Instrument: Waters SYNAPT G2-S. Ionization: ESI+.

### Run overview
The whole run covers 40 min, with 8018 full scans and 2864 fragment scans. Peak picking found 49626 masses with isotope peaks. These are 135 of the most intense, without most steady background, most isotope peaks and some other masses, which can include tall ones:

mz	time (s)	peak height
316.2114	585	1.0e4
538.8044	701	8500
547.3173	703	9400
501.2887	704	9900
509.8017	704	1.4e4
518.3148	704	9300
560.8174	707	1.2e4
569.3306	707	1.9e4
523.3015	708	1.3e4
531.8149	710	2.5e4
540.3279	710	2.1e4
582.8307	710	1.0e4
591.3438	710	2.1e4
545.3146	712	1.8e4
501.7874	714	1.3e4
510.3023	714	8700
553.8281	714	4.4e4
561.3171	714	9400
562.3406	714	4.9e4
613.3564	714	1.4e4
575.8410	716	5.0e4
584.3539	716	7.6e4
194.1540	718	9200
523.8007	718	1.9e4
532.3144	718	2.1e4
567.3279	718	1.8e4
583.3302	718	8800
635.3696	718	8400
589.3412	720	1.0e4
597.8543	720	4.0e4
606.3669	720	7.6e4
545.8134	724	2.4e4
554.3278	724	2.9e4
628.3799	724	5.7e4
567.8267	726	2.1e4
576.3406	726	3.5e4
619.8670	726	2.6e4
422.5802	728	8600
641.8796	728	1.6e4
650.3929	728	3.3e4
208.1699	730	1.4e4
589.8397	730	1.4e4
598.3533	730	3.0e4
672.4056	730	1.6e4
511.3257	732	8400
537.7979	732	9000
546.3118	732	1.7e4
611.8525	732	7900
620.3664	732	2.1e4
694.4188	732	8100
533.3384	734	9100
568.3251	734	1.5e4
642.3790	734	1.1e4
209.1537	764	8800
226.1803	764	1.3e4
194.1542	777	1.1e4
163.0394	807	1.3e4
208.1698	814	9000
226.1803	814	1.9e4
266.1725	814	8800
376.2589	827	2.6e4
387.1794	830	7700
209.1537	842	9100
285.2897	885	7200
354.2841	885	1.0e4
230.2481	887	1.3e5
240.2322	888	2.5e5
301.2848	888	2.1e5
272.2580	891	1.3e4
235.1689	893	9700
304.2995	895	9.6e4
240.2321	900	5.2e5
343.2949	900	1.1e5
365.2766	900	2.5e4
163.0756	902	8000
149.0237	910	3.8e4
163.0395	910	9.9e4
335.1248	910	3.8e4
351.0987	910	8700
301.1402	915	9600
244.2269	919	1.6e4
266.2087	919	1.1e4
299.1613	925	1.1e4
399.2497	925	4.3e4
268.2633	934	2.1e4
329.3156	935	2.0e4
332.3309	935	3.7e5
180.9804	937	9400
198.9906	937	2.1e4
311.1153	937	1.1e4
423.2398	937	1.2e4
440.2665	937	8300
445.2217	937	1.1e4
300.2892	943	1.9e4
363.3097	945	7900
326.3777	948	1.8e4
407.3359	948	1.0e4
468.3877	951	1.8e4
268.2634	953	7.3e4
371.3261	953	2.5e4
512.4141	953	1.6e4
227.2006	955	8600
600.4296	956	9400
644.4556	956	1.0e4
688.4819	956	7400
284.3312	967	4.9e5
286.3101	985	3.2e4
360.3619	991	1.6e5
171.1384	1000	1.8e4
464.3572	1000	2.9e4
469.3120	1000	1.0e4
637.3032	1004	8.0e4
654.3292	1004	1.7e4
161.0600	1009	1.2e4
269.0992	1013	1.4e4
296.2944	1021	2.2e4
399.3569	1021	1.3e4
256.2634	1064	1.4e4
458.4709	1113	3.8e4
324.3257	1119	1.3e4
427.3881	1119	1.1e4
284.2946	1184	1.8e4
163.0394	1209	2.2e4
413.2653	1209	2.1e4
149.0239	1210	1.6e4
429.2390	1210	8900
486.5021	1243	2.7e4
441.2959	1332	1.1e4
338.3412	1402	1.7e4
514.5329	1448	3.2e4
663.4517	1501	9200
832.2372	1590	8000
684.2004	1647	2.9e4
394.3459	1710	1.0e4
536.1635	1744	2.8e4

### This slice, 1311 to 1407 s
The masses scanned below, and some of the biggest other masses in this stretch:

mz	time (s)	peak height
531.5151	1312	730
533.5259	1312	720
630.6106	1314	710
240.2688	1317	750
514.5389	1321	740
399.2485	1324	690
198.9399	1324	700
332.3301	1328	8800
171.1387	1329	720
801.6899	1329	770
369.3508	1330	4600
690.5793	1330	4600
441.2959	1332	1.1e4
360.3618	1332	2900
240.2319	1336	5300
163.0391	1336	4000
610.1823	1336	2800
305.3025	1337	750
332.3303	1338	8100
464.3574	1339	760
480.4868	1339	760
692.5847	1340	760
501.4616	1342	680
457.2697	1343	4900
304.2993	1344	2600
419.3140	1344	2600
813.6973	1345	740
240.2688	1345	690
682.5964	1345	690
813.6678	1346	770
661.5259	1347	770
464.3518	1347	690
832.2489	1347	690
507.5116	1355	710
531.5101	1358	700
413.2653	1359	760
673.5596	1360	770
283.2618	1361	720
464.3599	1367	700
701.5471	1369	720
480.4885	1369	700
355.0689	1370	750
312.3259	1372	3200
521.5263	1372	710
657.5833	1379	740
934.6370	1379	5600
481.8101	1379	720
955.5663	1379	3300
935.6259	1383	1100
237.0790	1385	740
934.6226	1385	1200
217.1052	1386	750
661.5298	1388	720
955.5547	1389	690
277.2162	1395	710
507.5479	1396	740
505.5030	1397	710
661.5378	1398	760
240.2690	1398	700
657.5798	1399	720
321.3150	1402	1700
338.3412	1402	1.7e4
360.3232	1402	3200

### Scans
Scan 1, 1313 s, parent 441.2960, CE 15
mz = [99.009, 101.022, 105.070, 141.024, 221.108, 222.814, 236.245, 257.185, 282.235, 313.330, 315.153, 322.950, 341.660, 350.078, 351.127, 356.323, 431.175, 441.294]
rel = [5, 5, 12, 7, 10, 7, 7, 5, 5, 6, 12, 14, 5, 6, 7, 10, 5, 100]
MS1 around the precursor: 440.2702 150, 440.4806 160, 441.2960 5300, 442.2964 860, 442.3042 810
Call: By mass alone: 99.009 C4H3O3+. Formula: undetermined. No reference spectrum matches.

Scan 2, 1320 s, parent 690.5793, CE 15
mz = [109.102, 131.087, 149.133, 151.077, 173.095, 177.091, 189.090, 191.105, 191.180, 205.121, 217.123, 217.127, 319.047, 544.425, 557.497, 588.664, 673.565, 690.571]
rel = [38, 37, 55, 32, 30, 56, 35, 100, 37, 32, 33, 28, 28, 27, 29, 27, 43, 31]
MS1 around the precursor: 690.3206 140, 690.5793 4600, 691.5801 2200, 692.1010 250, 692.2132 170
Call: By mass alone: 149.133 C11H17+, 109.102 C8H13+. Formula: undetermined. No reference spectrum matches.

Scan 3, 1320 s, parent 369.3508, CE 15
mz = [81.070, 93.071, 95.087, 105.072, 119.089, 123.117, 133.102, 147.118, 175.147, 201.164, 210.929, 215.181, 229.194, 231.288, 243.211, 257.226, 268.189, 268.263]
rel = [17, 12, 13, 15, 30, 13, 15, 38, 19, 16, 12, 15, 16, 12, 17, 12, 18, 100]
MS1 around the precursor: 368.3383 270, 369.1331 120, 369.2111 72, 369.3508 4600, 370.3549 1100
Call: Best ion formula, uncertain: C27H45+. This spectrum alone may not be enough to confirm it. Some main peaks are unassigned, so the spectrum may be mixed.

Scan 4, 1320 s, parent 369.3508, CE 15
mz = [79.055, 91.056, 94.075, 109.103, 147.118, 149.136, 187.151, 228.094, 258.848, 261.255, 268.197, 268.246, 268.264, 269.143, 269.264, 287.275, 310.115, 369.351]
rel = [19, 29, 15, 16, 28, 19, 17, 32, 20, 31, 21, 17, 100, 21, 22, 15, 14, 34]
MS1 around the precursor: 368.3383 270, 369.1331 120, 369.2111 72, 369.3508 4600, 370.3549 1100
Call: Best ion formula, uncertain: C27H45+. This spectrum alone may not be enough to confirm it. Some main peaks are unassigned, so the spectrum may be mixed.

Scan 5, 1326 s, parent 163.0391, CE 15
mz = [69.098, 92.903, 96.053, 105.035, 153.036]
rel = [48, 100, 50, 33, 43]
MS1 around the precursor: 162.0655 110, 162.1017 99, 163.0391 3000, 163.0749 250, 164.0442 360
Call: Ion formula C9H7O3+; adduct and structure open. A better scan would help confirm this. Some main peaks are unassigned, so the spectrum may be mixed.

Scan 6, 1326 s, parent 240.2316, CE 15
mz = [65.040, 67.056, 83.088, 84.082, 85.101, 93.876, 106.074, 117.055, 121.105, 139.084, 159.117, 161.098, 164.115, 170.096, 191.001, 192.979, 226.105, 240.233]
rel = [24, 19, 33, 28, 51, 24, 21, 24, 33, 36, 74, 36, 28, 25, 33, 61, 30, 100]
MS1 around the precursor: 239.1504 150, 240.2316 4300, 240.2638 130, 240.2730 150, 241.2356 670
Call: By mass alone: 85.101 C6H13+, 84.082 C5H10N+, 67.056 C5H7+. Possible markers: 84.082 (lysine or pipecolate immonium). Formula: undetermined. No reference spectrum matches.

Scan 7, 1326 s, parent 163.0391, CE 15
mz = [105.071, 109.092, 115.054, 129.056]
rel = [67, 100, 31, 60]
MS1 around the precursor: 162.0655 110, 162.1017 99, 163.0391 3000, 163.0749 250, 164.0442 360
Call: Ion formula C9H7O3+; adduct and structure open. A better scan would help confirm this. Some main peaks are unassigned, so the spectrum may be mixed.

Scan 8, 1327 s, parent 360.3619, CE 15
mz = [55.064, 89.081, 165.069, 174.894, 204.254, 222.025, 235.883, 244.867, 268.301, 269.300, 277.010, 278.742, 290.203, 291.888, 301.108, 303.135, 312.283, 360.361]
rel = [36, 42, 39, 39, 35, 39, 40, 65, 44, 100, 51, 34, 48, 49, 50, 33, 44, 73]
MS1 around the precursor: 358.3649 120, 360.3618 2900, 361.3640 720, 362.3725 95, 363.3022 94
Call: Best ion formula, uncertain: C25H46N+. A better scan would help confirm this. Some main peaks are unassigned, so the spectrum may be mixed.

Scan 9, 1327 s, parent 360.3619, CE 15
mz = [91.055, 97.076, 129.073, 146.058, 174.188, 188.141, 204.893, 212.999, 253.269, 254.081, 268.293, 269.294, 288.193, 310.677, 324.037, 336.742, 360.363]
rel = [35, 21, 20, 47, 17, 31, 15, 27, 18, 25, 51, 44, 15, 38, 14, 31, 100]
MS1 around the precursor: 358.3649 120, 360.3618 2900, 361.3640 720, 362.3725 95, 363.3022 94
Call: Best ion formula, uncertain: C25H46N+. Some main peaks are unassigned, so the spectrum may be mixed.

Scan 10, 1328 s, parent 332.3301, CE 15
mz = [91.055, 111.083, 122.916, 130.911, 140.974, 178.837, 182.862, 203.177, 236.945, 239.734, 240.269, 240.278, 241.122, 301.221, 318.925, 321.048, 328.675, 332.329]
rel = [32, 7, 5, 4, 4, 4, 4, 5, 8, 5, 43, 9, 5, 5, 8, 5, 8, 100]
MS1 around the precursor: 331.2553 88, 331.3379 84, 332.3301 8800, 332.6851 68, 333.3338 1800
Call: Fragments: 240.269 C16H34N+, 203.177 C15H23+, 91.055 C7H7+. Tentatively Benzyl-dimethyl-tetradecylammonium, CCCCCCCCCCCCCC[N+](C)(C)Cc1ccccc1 or a related isomer (C23H42N, [M]+). Likely class: Benzene and substituted derivatives.

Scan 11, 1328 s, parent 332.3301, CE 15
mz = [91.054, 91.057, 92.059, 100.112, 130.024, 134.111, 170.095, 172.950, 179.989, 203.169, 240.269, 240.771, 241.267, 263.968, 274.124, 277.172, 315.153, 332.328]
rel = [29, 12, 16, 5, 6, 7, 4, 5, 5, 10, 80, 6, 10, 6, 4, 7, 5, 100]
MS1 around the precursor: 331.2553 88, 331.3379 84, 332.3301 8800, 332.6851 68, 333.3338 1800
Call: Tentatively Benzyl-dimethyl-tetradecylammonium, CCCCCCCCCCCCCC[N+](C)(C)Cc1ccccc1 or a related isomer (C23H42N, [M]+). A better scan would help confirm this.

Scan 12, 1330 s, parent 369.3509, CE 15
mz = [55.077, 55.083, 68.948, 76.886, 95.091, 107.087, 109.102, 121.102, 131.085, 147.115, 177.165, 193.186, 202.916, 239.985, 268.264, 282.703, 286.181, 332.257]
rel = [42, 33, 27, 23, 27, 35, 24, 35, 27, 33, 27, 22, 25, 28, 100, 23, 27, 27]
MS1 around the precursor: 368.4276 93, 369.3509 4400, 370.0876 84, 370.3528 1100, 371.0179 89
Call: By mass alone: 121.102 C9H13+, 109.102 C8H13+. Formula: undetermined. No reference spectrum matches.

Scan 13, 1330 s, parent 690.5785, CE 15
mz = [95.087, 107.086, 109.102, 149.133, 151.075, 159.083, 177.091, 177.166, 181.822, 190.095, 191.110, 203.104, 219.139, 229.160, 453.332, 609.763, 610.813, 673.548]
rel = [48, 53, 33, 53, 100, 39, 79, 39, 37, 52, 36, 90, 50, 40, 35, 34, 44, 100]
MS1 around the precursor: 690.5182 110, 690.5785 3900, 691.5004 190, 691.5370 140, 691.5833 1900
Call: Mass differences fit NH3 to 673.548. By mass alone: 149.133 C11H17+, 109.102 C8H13+, 107.086 C8H11+. Formula: undetermined. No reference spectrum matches.

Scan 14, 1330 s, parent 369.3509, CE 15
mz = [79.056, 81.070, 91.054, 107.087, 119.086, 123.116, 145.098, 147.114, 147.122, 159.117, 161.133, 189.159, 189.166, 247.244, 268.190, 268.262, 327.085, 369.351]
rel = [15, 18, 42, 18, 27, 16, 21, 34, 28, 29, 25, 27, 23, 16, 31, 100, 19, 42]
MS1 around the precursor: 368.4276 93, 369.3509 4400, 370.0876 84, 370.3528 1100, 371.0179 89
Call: Best ion formula, uncertain: C27H45+. This spectrum alone may not be enough to confirm it. Some main peaks are unassigned, so the spectrum may be mixed.

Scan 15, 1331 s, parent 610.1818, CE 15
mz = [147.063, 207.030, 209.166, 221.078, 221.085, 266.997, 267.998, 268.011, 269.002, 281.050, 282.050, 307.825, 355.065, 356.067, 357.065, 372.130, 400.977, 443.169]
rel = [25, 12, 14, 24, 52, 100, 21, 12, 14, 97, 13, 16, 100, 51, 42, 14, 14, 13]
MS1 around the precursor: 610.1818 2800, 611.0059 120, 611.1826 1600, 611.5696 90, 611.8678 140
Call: Formula: undetermined. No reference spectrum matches.

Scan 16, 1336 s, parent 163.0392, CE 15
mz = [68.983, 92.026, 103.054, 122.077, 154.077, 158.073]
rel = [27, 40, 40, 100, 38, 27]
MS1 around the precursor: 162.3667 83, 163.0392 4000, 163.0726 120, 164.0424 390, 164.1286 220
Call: Ion formula C9H7O3+; adduct and structure open. A better scan would help confirm this. Some main peaks are unassigned, so the spectrum may be mixed.

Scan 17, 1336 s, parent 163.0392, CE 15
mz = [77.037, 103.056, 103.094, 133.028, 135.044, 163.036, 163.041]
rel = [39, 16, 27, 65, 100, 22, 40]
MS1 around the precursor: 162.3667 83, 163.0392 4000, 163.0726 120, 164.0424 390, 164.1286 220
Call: Assigned product ions: 135.044 C8H7O2+, 133.028 C8H5O2+, 77.037 C6H5+. Ion formula C9H7O3+; adduct and structure open.
Possible structures for C9H6O3 [M+H]+ (probability): 0.10 9,11-dioxatricyclo[6.3.0.03,6]undeca-1(8),2,6-trien-4-one, O=C1Cc2cc3c(cc21)OCO3 | 0.08 4-Methylphthalic anhydride, Cc1ccc2c(c1)C(=O)OC2=O | 0.82 none of these

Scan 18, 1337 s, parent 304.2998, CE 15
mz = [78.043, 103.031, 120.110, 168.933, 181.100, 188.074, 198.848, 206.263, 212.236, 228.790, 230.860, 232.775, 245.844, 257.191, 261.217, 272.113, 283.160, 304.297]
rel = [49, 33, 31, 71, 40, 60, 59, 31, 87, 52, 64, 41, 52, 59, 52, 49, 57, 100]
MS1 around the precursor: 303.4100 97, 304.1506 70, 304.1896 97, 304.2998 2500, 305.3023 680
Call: Best ion formula, uncertain: C21H38N+. This spectrum alone may not be enough to confirm it. Some main peaks are unassigned, so the spectrum may be mixed.

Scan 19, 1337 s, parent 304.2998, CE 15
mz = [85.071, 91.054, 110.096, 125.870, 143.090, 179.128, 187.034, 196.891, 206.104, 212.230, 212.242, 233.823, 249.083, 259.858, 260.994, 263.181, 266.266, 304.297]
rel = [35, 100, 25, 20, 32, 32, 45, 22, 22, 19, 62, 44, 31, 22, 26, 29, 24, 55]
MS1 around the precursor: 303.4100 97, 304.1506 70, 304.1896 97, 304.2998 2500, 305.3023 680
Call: Assigned product ions: 110.096 C7H12N+, 91.054 C7H7+. Tentatively Benzododecinium, CCCCCCCCCCCC[N+](C)(C)Cc1ccccc1 or a related isomer (C21H38N, [M]+). Some main peaks are unassigned, so the spectrum may be mixed.

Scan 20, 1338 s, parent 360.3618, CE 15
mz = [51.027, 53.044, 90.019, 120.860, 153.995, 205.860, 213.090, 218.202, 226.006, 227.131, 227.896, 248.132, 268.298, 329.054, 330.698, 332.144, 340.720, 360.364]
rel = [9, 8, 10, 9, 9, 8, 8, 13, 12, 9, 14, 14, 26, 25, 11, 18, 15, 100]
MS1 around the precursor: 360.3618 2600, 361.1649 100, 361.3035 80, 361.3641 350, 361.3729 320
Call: Tentatively Cetalkonium, CCCCCCCCCCCCCCCC[N+](C)(C)Cc1ccccc1 or a related isomer (C25H46N, [M]+).

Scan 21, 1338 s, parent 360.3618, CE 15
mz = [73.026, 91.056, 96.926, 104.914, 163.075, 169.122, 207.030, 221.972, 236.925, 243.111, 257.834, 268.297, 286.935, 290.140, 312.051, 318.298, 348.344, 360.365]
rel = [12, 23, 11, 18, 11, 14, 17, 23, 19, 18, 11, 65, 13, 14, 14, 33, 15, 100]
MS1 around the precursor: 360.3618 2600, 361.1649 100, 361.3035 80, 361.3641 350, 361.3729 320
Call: Fragment formulas: 268.297 C18H38N+, 91.056 C7H7+. Tentatively Cetalkonium, CCCCCCCCCCCCCCCC[N+](C)(C)Cc1ccccc1 or a related isomer (C25H46N, [M]+). Some main peaks are unassigned, so the spectrum may be mixed.

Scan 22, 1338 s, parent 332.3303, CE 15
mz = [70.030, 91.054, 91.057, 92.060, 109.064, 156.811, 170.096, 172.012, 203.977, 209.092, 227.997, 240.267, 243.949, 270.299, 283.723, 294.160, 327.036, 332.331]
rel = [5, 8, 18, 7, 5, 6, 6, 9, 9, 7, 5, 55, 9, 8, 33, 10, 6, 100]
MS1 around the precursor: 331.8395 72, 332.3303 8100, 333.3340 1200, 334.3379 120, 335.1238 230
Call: Fragments: 240.267 C16H34N+, 91.054 C7H7+. Tentatively Benzyl-dimethyl-tetradecylammonium, CCCCCCCCCCCCCC[N+](C)(C)Cc1ccccc1 or a related isomer (C23H42N, [M]+).

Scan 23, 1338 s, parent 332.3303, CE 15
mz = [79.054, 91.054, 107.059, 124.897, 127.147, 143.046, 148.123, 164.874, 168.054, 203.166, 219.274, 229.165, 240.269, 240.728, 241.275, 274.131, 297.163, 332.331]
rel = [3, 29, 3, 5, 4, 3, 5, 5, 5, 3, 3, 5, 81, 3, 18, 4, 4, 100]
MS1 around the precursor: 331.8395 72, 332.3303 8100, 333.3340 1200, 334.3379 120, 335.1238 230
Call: Assigned ions: 240.269 C16H34N+, 91.054 C7H7+. Benzyl-dimethyl-tetradecylammonium, CCCCCCCCCCCCCC[N+](C)(C)Cc1ccccc1 or a close isomer (C23H42N, [M]+). Likely class: Benzene and substituted derivatives.
Possible structures for C23H42N [M]+ (probability): 0.46 Benzyl-dimethyl-tetradecylammonium, CCCCCCCCCCCCCC[N+](C)(C)Cc1ccccc1 | 0.54 none of these

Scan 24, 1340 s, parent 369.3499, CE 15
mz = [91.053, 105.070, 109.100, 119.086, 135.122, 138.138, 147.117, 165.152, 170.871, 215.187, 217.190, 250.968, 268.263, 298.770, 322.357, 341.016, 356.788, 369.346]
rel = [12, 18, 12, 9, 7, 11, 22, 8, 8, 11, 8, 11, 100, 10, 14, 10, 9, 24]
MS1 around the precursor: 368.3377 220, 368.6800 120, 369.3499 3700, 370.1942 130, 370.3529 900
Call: Best ion formula, uncertain: C27H45+. This spectrum alone may not be enough to confirm it. Some main peaks are unassigned, so the spectrum may be mixed.

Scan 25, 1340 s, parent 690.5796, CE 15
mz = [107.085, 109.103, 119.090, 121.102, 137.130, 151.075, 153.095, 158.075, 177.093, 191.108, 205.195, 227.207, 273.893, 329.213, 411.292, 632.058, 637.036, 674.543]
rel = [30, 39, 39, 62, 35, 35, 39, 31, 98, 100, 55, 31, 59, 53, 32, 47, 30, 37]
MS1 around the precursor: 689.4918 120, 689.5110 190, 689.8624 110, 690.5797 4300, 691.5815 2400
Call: By mass alone: 121.102 C9H13+. Formula: undetermined. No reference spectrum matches.

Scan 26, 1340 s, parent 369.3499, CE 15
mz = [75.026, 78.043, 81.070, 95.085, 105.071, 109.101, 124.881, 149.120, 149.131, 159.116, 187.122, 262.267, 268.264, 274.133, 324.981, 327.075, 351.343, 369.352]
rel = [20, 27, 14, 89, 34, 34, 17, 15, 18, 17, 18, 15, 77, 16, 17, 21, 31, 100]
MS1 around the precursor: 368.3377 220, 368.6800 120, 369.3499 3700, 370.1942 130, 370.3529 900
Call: Best ion formula, uncertain: C27H45+. This spectrum alone may not be enough to confirm it.

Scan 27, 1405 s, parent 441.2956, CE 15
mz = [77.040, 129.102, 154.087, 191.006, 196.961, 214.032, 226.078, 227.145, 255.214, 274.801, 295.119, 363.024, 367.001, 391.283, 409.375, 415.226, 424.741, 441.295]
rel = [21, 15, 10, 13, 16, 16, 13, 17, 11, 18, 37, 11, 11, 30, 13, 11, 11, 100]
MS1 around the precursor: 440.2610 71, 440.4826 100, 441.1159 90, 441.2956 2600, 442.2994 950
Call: By mass alone: 154.087 C8H12NO2+. Formula: undetermined. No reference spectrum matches.

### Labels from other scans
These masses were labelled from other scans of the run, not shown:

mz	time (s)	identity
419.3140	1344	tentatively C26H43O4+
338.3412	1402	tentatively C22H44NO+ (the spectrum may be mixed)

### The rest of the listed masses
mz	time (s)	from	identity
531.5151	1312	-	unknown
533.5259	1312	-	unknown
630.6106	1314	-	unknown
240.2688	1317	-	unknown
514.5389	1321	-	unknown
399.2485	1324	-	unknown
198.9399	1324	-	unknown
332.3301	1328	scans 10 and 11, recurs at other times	tentatively Benzyl-dimethyl-tetradecylammonium or an isomer, C23H42N [M]+, usually a lab contaminant (perhaps background, or a peak's tail)
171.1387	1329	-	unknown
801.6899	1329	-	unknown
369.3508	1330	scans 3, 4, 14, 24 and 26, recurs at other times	tentatively C27H45+ (the spectrum may be mixed) (perhaps background, or a peak's tail)
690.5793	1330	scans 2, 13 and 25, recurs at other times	unknown (perhaps background, or a peak's tail)
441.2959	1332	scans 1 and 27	unknown
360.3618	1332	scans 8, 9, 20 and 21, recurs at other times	tentatively Cetalkonium or an isomer, C25H46N [M]+, usually a lab contaminant (perhaps background, or a peak's tail)
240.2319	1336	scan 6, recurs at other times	unknown (perhaps background, or a peak's tail)
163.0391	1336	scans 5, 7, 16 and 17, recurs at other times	probably C9H7O3+ (the spectrum may be mixed) (perhaps background, or a peak's tail)
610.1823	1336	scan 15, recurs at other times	unknown (perhaps background, or a peak's tail)
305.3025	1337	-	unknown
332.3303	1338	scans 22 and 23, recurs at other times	Benzyl-dimethyl-tetradecylammonium or an isomer, C23H42N [M]+, usually a lab contaminant (perhaps background, or a peak's tail)
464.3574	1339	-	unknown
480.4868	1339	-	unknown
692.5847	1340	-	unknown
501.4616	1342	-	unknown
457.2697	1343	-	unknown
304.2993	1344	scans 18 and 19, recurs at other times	tentatively Benzododecinium or an isomer, C21H38N [M]+ (the spectrum may be mixed), usually a lab contaminant (perhaps background, or a peak's tail)
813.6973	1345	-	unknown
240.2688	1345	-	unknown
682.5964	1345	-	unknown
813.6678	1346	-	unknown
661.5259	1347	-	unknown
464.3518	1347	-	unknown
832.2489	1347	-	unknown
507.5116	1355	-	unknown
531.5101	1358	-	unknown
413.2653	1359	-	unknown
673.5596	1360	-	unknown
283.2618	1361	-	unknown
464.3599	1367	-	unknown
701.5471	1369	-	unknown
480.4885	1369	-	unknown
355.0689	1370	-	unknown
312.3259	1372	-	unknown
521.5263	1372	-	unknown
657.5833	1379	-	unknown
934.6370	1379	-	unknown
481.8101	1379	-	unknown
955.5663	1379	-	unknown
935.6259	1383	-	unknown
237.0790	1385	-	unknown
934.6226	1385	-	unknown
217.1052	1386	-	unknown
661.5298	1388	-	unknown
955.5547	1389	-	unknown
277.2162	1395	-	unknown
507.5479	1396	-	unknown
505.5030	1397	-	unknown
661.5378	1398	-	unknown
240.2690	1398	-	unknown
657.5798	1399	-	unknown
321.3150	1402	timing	probably [M+H-NH3]+ of the molecule that gives 338.3412 (tentatively C22H43NO)
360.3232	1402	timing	probably [M+Na]+ of the molecule that gives 338.3412 (tentatively C22H43NO)

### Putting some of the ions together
- At 1402 s, 3 masses probably come from one molecule, C22H43NO: 338.3412 [M+H]+, 360.3232 [M+Na]+ and 321.3150 [M+H-NH3]+.